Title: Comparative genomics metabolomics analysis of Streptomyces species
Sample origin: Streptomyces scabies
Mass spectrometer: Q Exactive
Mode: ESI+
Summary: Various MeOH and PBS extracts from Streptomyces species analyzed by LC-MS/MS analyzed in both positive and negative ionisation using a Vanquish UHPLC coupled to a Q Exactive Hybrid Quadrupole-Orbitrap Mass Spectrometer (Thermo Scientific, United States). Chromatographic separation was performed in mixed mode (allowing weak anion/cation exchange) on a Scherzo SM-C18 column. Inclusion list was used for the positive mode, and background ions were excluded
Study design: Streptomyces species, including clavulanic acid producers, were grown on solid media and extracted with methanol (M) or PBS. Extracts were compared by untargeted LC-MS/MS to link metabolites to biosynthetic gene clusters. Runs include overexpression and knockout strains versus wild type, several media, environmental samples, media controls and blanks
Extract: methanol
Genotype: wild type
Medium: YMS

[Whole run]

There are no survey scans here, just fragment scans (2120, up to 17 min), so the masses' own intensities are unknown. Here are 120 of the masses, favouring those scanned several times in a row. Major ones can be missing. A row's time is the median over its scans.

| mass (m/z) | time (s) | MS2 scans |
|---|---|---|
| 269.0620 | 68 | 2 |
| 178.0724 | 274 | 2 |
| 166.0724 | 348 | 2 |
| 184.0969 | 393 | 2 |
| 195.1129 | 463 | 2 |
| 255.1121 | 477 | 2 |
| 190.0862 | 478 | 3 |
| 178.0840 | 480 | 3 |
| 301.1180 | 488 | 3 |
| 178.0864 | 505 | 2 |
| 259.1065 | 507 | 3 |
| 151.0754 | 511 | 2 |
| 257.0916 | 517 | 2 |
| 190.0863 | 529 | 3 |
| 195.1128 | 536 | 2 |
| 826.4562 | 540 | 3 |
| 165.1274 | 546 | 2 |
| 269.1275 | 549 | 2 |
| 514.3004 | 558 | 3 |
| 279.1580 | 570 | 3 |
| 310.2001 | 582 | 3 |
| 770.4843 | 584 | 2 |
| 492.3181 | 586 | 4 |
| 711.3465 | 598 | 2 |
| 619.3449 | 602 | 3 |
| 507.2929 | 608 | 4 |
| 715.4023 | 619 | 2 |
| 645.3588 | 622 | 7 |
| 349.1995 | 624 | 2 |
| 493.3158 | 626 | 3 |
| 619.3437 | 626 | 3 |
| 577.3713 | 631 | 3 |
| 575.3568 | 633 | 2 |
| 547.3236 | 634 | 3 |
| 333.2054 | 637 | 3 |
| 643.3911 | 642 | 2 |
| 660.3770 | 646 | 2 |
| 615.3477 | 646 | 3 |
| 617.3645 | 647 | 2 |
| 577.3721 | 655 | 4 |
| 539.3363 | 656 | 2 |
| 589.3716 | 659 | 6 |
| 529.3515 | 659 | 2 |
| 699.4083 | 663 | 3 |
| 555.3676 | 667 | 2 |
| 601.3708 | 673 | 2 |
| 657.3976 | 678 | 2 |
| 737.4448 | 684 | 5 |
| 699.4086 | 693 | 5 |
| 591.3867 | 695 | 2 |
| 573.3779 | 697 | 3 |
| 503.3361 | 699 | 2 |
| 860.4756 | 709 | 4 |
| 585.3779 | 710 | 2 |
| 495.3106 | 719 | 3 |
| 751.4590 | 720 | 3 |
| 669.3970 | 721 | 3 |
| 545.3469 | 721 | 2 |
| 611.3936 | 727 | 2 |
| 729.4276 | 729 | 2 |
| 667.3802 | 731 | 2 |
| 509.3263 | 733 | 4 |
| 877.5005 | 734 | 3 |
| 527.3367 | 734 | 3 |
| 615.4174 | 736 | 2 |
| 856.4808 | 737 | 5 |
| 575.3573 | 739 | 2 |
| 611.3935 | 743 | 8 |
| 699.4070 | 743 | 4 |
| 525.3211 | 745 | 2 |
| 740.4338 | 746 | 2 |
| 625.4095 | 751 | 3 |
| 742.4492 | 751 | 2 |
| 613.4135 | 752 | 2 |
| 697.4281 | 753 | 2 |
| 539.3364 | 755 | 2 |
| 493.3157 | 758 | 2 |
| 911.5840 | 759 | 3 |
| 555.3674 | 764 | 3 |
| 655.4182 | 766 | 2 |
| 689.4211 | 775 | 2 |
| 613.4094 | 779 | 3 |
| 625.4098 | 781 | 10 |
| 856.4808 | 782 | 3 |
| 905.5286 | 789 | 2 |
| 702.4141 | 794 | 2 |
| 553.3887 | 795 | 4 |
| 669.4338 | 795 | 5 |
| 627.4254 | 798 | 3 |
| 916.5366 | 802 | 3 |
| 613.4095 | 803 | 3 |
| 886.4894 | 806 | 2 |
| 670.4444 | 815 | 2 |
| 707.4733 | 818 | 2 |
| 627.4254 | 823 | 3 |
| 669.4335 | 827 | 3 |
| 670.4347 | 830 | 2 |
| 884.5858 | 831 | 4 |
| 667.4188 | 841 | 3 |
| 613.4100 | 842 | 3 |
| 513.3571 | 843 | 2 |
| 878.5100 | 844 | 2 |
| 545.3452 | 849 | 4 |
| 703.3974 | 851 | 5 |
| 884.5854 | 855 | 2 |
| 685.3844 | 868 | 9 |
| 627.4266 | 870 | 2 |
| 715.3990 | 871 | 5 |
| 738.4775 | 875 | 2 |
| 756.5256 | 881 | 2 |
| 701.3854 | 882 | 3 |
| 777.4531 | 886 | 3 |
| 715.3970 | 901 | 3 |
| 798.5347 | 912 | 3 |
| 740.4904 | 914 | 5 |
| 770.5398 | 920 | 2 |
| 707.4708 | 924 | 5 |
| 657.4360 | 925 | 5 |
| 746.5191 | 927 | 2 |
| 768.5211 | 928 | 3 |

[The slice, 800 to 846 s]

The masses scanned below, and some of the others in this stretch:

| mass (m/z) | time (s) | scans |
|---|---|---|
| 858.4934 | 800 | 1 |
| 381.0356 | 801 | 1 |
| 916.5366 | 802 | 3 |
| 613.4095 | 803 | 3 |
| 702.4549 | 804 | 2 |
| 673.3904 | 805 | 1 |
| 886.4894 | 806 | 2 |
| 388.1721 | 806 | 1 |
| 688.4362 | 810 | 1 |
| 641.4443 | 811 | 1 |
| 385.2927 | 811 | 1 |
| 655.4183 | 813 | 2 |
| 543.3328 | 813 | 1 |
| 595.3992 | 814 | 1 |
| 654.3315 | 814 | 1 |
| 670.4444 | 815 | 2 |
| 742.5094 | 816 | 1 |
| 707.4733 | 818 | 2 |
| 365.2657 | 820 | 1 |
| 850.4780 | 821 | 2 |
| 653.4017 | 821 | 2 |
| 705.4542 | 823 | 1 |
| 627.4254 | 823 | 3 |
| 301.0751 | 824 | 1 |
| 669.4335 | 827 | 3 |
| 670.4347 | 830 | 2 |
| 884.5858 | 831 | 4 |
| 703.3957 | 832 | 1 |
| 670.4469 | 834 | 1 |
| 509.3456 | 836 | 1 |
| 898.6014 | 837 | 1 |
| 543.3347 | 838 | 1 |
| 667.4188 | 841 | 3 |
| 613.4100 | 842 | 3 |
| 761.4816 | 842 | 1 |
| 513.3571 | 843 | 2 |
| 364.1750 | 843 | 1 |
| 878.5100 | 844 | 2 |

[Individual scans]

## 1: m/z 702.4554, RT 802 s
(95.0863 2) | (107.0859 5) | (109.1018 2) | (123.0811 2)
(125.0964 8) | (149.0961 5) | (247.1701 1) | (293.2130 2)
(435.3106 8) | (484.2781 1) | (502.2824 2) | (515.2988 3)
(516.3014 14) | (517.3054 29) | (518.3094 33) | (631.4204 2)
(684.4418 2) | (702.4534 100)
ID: Low-mass fragments fit 149.0961 C10H13O+, 125.0964 C8H13O+, 123.0811 C8H11O+, 107.0859 C8H11+. No confident formula. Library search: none.

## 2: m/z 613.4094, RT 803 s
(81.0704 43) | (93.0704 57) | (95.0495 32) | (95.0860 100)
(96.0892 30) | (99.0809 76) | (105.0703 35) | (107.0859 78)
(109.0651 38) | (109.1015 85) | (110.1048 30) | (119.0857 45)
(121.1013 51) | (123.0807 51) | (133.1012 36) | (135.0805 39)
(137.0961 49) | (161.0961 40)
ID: Composition C37H57O7+; not identified further.
Assigned peaks:
- 81.0704 = C6H9+
- 93.0704 = C7H9+
- 95.0495 = C6H7O+
- 95.0860 = C7H11+
- 99.0809 = C6H11O+
- 105.0703 = C8H9+
- 107.0859 = C8H11+
- 109.0651 = C7H9O+
- 109.1015 = C8H13+
- 119.0857 = C9H11+
- 121.1013 = C9H13+
- 123.0807 = C8H11O+
- 133.1012 = C10H13+
- 135.0805 = C9H11O+
- 137.0961 = C9H13O+
- 161.0961 = C11H13O+

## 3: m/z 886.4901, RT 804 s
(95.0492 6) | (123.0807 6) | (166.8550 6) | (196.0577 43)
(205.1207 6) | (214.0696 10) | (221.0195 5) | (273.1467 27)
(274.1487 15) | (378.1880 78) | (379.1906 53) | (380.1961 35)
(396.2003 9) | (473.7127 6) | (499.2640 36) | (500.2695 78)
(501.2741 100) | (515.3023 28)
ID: Ion formula probably C46H73NNaO14+.
Structure candidates for C46H73NO14 [M+Na]+, most likely first:
- 0.15 CC=CC1OC(O)(C(C)C(O)C(C)C2OC(=O)C(OC)=CC(C)=CC(C)C(O)C(CC)C(=O)C(C)CC(C)=CC=CC2OC)CC(OC2CC(O)C(OC(N)=O)C(C)O2)C1C (in silico)
- 0.85 not listed
Assigned peaks:
- 95.0492 = C6H7O+
- 123.0807 = C8H11O+
- 196.0577 = C7H11NNaO4+
- 205.1207 = C11H18NaO2+
- 214.0696 = C7H13NNaO5+
- 273.1467 = C15H22NaO3+
- 379.1906 = C24H27O4+
- 380.1961 = C22H29NaO4+•
- 396.2003 = C18H31NNaO7+
- 501.2741 = C28H39NO7+•
- 515.3023 = C30H43O7+

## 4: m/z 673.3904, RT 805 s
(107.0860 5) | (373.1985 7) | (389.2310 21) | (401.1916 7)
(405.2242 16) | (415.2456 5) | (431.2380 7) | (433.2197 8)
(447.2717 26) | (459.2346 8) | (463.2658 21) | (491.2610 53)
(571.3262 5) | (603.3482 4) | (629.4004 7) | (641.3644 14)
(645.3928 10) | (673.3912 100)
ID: Losses from the precursor: CH4O to 641.3644. Low-mass fragments fit 107.0860 C8H11+. No confident formula. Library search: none.

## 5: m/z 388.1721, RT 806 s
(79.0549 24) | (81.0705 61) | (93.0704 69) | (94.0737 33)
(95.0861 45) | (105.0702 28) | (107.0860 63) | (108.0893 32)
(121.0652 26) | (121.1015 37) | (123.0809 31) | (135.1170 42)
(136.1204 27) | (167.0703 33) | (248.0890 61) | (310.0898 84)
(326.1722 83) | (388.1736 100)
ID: Likely formula C19H27NO6 ([M+Na]+, ion C19H27NNaO6+). This scan alone may not settle the call.
Structure candidates for C19H27NO6 [M+Na]+, most likely first:
- 0.32 Harzianic acid, CCCC=CC=CC(O)=C1C(=O)C(CC(O)(C(=O)O)C(C)C)N(C)C1=O
- 0.68 not listed
Assigned peaks:
- 79.0549 = C6H7+
- 81.0705 = C6H9+
- 93.0704 = C7H9+
- 95.0861 = C7H11+
- 105.0702 = C8H9+
- 107.0860 = C8H11+
- 121.0652 = C8H9O+
- 121.1015 = C9H13+
- 123.0809 = C8H11O+
- 135.1170 = C10H15+
- 167.0703 = C9H11O3+
- 248.0890 = C11H15NNaO4+
- 326.1722 = C17H26O6+•
- 388.1736 = C19H27NNaO6+ (precursor)

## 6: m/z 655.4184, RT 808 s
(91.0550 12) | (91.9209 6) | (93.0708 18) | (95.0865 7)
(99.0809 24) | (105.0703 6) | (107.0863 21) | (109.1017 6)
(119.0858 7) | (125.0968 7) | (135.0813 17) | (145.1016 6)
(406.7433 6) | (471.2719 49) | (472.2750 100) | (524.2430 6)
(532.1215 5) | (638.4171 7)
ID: Likely formula C37H60O8 ([M+Na]+, ion C37H60NaO8+).
Assigned peaks:
- 91.0550 = C7H7+
- 93.0708 = C7H9+
- 95.0865 = C7H11+
- 99.0809 = C6H11O+
- 105.0703 = C8H9+
- 107.0863 = C8H11+
- 109.1017 = C8H13+
- 119.0858 = C9H11+
- 125.0968 = C8H13O+
- 135.0813 = C9H11O+
- 145.1016 = C11H13+
- 471.2719 = C26H40NaO6+

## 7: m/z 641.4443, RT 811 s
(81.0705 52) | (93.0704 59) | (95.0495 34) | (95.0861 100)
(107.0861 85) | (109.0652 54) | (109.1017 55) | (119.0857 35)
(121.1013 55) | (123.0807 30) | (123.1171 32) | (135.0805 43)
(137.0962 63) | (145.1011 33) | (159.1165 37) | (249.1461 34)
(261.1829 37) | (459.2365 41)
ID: Low-mass fragments fit 145.1011 C11H13+, 137.0962 C9H13O+, 135.0805 C9H11O+, 123.1171 C9H15+, 123.0807 C8H11O+, 121.1013 C9H13+, 119.0857 C9H11+, 109.1017 C8H13+, 109.0652 C7H9O+, 107.0861 C8H11+, 95.0861 C7H11+, 95.0495 C6H7O+, 93.0704 C7H9+, 81.0705 C6H9+. No confident formula. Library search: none.

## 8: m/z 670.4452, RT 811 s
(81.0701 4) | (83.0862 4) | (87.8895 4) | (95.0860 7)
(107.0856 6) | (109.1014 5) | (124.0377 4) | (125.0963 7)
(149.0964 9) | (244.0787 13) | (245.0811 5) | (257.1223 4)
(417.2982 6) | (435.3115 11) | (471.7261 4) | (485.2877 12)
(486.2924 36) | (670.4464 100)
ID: Low-mass fragments fit 149.0964 C10H13O+, 125.0963 C8H13O+, 109.1014 C8H13+, 107.0856 C8H11+, 95.0860 C7H11+, 81.0701 C6H9+. No confident formula. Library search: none.

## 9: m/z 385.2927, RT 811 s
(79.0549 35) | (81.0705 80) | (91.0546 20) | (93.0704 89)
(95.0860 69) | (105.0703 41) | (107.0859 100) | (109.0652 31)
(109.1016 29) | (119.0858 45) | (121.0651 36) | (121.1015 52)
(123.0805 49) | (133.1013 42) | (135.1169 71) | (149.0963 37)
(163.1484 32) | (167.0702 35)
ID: Low-mass fragments fit 163.1484 C12H19+, 149.0963 C10H13O+, 135.1169 C10H15+, 133.1013 C10H13+, 123.0805 C8H11O+, 121.1015 C9H13+, 121.0651 C8H9O+, 119.0858 C9H11+, 109.1016 C8H13+, 109.0652 C7H9O+, 107.0859 C8H11+, 105.0703 C8H9+, 95.0860 C7H11+, 93.0704 C7H9+, 91.0546 C7H7+. Commonly read as 91.0546 (benzyl or tropylium), though other structures fit. No confident formula. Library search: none.

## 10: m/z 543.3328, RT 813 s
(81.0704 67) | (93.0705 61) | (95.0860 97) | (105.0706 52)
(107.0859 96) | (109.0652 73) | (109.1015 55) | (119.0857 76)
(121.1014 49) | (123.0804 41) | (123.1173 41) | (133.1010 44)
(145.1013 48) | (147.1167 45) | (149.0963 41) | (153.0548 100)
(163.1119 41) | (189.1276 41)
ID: Composition C32H47O7+; not identified further.
Assigned peaks:
- 81.0704 = C6H9+
- 93.0705 = C7H9+
- 95.0860 = C7H11+
- 105.0706 = C8H9+
- 107.0859 = C8H11+
- 109.0652 = C7H9O+
- 109.1015 = C8H13+
- 119.0857 = C9H11+
- 121.1014 = C9H13+
- 123.0804 = C8H11O+
- 123.1173 = C9H15+
- 133.1010 = C10H13+
- 145.1013 = C11H13+
- 147.1167 = C11H15+
- 149.0963 = C10H13O+
- 153.0548 = C8H9O3+
- 163.1119 = C11H15O+
- 189.1276 = C13H17O+

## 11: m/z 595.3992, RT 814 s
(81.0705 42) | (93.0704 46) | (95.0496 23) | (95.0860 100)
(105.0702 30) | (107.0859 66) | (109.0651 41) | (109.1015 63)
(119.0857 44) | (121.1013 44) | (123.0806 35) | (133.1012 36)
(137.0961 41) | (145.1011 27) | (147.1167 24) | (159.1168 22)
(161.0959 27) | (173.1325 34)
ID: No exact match. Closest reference: a known compound, C#CCOC(=O)C1(C)CCC2(C)CCC3(C)C(=C2C1)CC(=O)C1C2(C)CCC(OC(C)=O)C(C)(C)C2CCC13C ([M+H]+ 551.3731), shifted by +44.0262 (+C2H4O). So [M+H]+ of C37H54O6. The link is tentative.
Assigned peaks:
- 81.0705 = C6H9+
- 93.0704 = C7H9+
- 95.0860 = C7H11+
- 105.0702 = C8H9+
- 107.0859 = C8H11+
- 109.0651 = C7H9O+
- 109.1015 = C8H13+
- 119.0857 = C9H11+
- 121.1013 = C9H13+
- 123.0806 = C8H11O+
- 133.1012 = C10H13+
- 137.0961 = C9H13O+
- 145.1011 = C11H13+
- 147.1167 = C11H15+
- 159.1168 = C12H15+
- 161.0959 = C11H13O+
- 173.1325 = C13H17+

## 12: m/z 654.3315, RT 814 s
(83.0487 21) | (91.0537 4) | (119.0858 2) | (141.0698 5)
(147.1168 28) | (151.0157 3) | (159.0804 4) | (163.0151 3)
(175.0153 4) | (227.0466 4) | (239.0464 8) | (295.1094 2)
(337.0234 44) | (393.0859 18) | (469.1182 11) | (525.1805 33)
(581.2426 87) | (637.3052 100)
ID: [M+NH4]+ of C33H50O8P2; best candidate, uncertain: CC(C)(C)c1ccc(OP2(=O)OCC3(CO2)COP(=O)(Oc2ccc(C(C)(C)C)cc2C(C)(C)C)OC3)c(C(C)(C)C)c1.
Structure candidates for C33H50O8P2 [M+NH4]+, most likely first:
- 0.66 CC(C)(C)c1ccc(OP2(=O)OCC3(CO2)COP(=O)(Oc2ccc(C(C)(C)C)cc2C(C)(C)C)OC3)c(C(C)(C)C)c1
- 0.34 not listed
Assigned peaks:
- 83.0487 = C5H7O+
- 91.0537 = C7H7+
- 141.0698 = C11H9+
- 147.1168 = C11H15+
- 159.0804 = C11H11O+
- 175.0153 = C6H8O4P+
- 239.0464 = C11H12O4P+
- 337.0234 = C11H15O8P2+
- 393.0859 = C15H23O8P2+
- 469.1182 = C21H27O8P2+
- 525.1805 = C25H35O8P2+
- 581.2426 = C29H43O8P2+ loss of C4H11N
- 637.3052 = C33H51O8P2+ loss of NH3

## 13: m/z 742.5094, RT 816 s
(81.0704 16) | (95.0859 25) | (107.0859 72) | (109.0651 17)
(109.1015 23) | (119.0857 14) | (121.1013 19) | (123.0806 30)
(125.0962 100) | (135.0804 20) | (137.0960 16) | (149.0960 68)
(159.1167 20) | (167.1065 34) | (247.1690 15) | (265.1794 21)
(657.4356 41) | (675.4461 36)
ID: [M+NH4]+ of C40H68O11; best candidate, uncertain: Nigericin, COC1CC(CC2CCC(C)C(C(C)C(=O)O)O2)OC2(OC(C)(C3CCC(C)(C4OC(C5OC(O)(CO)C(C)CC5C)CC4C)O3)CC2C)C1C.
Structure candidates for C40H68O11 [M+NH4]+, most likely first:
- 0.52 Nigericin, COC1CC(CC2CCC(C)C(C(C)C(=O)O)O2)OC2(OC(C)(C3CCC(C)(C4OC(C5OC(O)(CO)C(C)CC5C)CC4C)O3)CC2C)C1C
- 0.12 Abierixin, COC1CC(CC(O)CCC(C)C=C(C)C(=O)O)OC2(OC(C)(C3CCC(C)(C4OC(C5OC(O)(CO)C(C)CC5C)CC4C)O3)CC2C)C1C
- 0.04 CC1CC(C)C(O)(CO)OC1C1CC(C)C(C2(C)CCC(C3(C)CC(C)C4(OC(CC5CCC(C)C(C(C)C(=O)O)O5)CC(CO)C4C)O3)O2)O1
- 0.32 not listed
Assigned peaks:
- 81.0704 = C6H9+
- 95.0859 = C7H11+
- 107.0859 = C8H11+
- 109.0651 = C7H9O+
- 109.1015 = C8H13+
- 119.0857 = C9H11+
- 121.1013 = C9H13+
- 123.0806 = C8H11O+
- 125.0962 = C8H13O+
- 135.0804 = C9H11O+
- 137.0960 = C9H13O+
- 149.0960 = C10H13O+
- 159.1167 = C12H15+
- 167.1065 = C10H15O2+
- 247.1690 = C16H23O2+
- 265.1794 = C16H25O3+
- 657.4356 = C39H61O8+
- 675.4461 = C39H63O9+

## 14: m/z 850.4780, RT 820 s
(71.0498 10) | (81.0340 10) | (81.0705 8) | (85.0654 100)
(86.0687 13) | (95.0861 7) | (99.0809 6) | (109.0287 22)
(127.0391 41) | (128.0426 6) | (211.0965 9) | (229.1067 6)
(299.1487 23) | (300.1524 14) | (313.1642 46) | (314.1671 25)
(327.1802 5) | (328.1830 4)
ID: Likely formula C41H68O17 ([M+NH4]+, ion C41H72NO17+).
Structure candidates for C41H68O17 [M+NH4]+, most likely first:
- 0.08 CC(C)CC(=O)OCC1OC(OC2(COC(=O)CC(C)C)OC(OC(=O)CC(C)C)C(OC(=O)CC(C)C)C2OC(=O)CC(C)C)C(OC(=O)CC(C)C)C(O)C1O
- 0.04 CC(C)CC(=O)OCC1(OC2OC(CO)C(OC(=O)CC(C)C)C(O)C2OC(=O)CC(C)C)OC(OC(=O)CC(C)C)C(OC(=O)CC(C)C)C1OC(=O)CC(C)C
- 0.03 CC(C)CC(=O)OCC1(OC2OC(CO)C(O)C(OC(=O)CC(C)C)C2OC(=O)CC(C)C)OC(OC(=O)CC(C)C)C(OC(=O)CC(C)C)C1OC(=O)CC(C)C
- 0.85 not listed
Assigned peaks:
- 71.0498 = C4H7O+
- 81.0340 = C5H5O+
- 81.0705 = C6H9+
- 85.0654 = C5H9O+
- 95.0861 = C7H11+
- 99.0809 = C6H11O+
- 109.0287 = C6H5O2+
- 127.0391 = C6H7O3+
- 211.0965 = C11H15O4+
- 229.1067 = C11H17O5+
- 299.1487 = C15H23O6+
- 313.1642 = C16H25O6+
- 314.1671 = C23H22O+•
- 327.1802 = C17H27O6+

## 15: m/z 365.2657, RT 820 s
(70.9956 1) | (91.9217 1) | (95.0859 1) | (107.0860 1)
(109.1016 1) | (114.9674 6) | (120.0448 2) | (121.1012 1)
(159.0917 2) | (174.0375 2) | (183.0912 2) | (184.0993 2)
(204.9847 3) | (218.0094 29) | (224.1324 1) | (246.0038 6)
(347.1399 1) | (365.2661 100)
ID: Composition C20H38NaO4+; not identified further. Another ion of the same compound would help confirm this.

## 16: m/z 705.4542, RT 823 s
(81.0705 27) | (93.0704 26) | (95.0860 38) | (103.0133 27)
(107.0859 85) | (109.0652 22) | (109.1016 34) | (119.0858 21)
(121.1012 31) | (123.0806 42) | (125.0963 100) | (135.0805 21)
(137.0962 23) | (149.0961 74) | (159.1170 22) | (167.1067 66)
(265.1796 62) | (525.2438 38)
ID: Ion formula probably C40H65O10+.
Assigned peaks:
- 81.0705 = C6H9+
- 93.0704 = C7H9+
- 95.0860 = C7H11+
- 107.0859 = C8H11+
- 109.0652 = C7H9O+
- 109.1016 = C8H13+
- 119.0858 = C9H11+
- 121.1012 = C9H13+
- 123.0806 = C8H11O+
- 125.0963 = C8H13O+
- 135.0805 = C9H11O+
- 137.0962 = C9H13O+
- 149.0961 = C10H13O+
- 159.1170 = C12H15+
- 167.1067 = C10H15O2+
- 265.1796 = C16H25O3+

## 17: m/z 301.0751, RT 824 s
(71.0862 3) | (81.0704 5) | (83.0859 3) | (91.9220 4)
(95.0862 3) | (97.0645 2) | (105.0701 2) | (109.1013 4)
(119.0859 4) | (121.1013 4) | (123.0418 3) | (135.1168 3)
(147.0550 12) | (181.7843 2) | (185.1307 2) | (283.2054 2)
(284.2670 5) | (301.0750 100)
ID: Ion formula probably C14H13N4O2S+. This scan alone may not settle the call.

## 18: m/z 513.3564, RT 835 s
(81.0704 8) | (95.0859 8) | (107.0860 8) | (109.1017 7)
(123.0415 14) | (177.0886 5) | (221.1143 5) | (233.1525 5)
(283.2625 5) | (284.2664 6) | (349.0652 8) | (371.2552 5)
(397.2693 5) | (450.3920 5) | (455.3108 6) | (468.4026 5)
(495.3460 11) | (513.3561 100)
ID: Losses from the precursor: H2O to 495.3460. Low-mass fragments fit 109.1017 C8H13+, 107.0860 C8H11+, 95.0859 C7H11+, 81.0704 C6H9+. No confident formula. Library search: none.

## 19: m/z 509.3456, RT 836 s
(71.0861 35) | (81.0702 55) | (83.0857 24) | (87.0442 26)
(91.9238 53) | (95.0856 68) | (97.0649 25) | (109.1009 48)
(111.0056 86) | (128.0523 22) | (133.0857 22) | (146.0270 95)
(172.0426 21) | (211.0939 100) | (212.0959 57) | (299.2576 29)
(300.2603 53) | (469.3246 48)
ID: Low-mass fragments fit 133.0857 C6H13O3+, 109.1009 C8H13+, 97.0649 C6H9O+, 95.0856 C7H11+, 87.0442 C4H7O2+, 83.0857 C6H11+, 81.0702 C6H9+, 71.0861 C5H11+. Commonly read as 133.0857 (polyethylene glycol unit), though other structures fit. No confident formula. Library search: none.

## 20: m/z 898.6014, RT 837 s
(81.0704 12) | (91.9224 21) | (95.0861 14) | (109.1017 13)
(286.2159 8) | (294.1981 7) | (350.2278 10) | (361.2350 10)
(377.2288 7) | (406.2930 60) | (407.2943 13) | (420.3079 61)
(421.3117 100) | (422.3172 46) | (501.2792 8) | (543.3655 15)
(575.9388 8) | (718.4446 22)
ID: Low-mass fragments fit 109.1017 C8H13+, 95.0861 C7H11+, 81.0704 C6H9+. No confident formula. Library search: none.

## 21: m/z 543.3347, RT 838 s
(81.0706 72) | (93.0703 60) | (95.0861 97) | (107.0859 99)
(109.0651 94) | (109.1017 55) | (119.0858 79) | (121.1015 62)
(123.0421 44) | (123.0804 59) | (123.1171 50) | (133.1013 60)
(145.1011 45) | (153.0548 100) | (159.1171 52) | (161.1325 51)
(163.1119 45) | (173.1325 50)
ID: Low-mass fragments fit 173.1325 C13H17+, 163.1119 C11H15O+, 161.1325 C12H17+, 159.1171 C12H15+, 153.0548 C8H9O3+, 145.1011 C11H13+, 133.1013 C10H13+, 123.1171 C9H15+, 123.0804 C8H11O+, 121.1015 C9H13+, 119.0858 C9H11+, 109.1017 C8H13+, 109.0651 C7H9O+, 107.0859 C8H11+, 95.0861 C7H11+, 93.0703 C7H9+. Candidate ion formulas, none certain: C29H51O7S+ 0.46; C31H48N2O4P+ 0.09. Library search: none.

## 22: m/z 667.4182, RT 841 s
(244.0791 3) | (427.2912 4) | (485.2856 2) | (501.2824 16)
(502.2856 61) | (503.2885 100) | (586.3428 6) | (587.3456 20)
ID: Ion formula probably C38H60NaO8+. This scan alone may not settle the call. Much of the strong signal is not assigned to this ion.

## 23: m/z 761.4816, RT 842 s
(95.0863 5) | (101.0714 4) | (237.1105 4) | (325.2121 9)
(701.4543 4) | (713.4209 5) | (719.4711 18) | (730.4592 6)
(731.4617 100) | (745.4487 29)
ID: Composition C41H70NaO11+; not identified further. This scan alone may not settle the call.

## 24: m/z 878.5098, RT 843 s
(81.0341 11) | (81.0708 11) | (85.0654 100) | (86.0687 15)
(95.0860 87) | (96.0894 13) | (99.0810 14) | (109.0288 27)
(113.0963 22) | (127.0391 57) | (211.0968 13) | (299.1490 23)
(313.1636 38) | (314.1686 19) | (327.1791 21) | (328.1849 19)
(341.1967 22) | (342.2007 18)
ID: Likely formula C43H72O17 ([M+NH4]+, ion C43H76NO17+).
Assigned peaks:
- 81.0341 = C5H5O+
- 81.0708 = C6H9+
- 85.0654 = C5H9O+
- 95.0860 = C7H11+
- 99.0810 = C6H11O+
- 109.0288 = C6H5O2+
- 113.0963 = C7H13O+
- 127.0391 = C6H7O3+
- 211.0968 = C11H15O4+
- 299.1490 = C15H23O6+
- 341.1967 = C18H29O6+

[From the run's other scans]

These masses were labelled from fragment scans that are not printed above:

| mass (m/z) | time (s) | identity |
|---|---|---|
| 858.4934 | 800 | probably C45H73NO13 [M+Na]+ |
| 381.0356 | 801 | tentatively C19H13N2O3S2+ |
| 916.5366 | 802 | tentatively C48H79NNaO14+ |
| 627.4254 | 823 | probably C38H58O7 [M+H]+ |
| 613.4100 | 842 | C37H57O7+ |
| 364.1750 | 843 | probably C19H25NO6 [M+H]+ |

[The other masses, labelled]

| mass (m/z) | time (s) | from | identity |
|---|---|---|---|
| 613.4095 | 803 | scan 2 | C37H57O7+ |
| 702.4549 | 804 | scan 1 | unlabelled |
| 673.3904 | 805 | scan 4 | unlabelled |
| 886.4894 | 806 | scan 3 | tentatively C46H73NNaO14+ |
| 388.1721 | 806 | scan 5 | probably C19H27NO6 [M+Na]+ |
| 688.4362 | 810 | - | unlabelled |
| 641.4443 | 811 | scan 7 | unlabelled |
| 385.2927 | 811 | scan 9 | unlabelled |
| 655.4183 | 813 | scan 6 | probably C37H60O8 [M+Na]+ |
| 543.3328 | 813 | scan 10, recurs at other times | C32H47O7+ (perhaps background, or a peak's tail) |
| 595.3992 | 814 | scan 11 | probably C37H54O6 [M+H]+ |
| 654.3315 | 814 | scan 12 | tentatively CC(C)(C)c1ccc(OP2(=O)OCC3(CO2)COP(=O)(Oc2ccc(C(C)(C)C)cc2C(C)(C)C)OC3)c(C(C)(C)C)c1, C33H50O8P2 [M+NH4]+, usually a lab contaminant |
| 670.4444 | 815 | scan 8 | unlabelled |
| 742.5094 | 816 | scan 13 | tentatively Nigericin, C40H68O11 [M+NH4]+ |
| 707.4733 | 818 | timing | probably [M+H-H2O]+ of the molecule that gives 742.5094 (tentatively Nigericin) |
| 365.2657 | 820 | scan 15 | probably C20H38NaO4+ |
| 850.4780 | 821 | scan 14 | probably C41H68O17 [M+NH4]+ |
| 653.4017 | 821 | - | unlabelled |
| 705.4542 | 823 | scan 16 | tentatively C40H65O10+ |
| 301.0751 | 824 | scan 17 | tentatively C14H13N4O2S+ |
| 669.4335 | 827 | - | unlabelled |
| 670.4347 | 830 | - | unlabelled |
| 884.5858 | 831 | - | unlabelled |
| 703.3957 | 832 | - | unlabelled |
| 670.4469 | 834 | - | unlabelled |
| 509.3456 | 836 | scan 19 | unlabelled |
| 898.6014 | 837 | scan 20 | unlabelled |
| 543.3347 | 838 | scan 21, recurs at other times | unlabelled (perhaps background, or a peak's tail) |
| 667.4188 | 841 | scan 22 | tentatively C38H60NaO8+ (the spectrum may be mixed) |
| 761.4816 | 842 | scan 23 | probably C41H70NaO11+ |
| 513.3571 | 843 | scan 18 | unlabelled |
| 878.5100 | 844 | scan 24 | probably C43H72O17 [M+NH4]+ |

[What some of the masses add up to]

- At 816 s, 2 masses probably come from one molecule, tentatively Nigericin (C40H68O11): 742.5094 [M+NH4]+ and 707.4733 [M+H-H2O]+.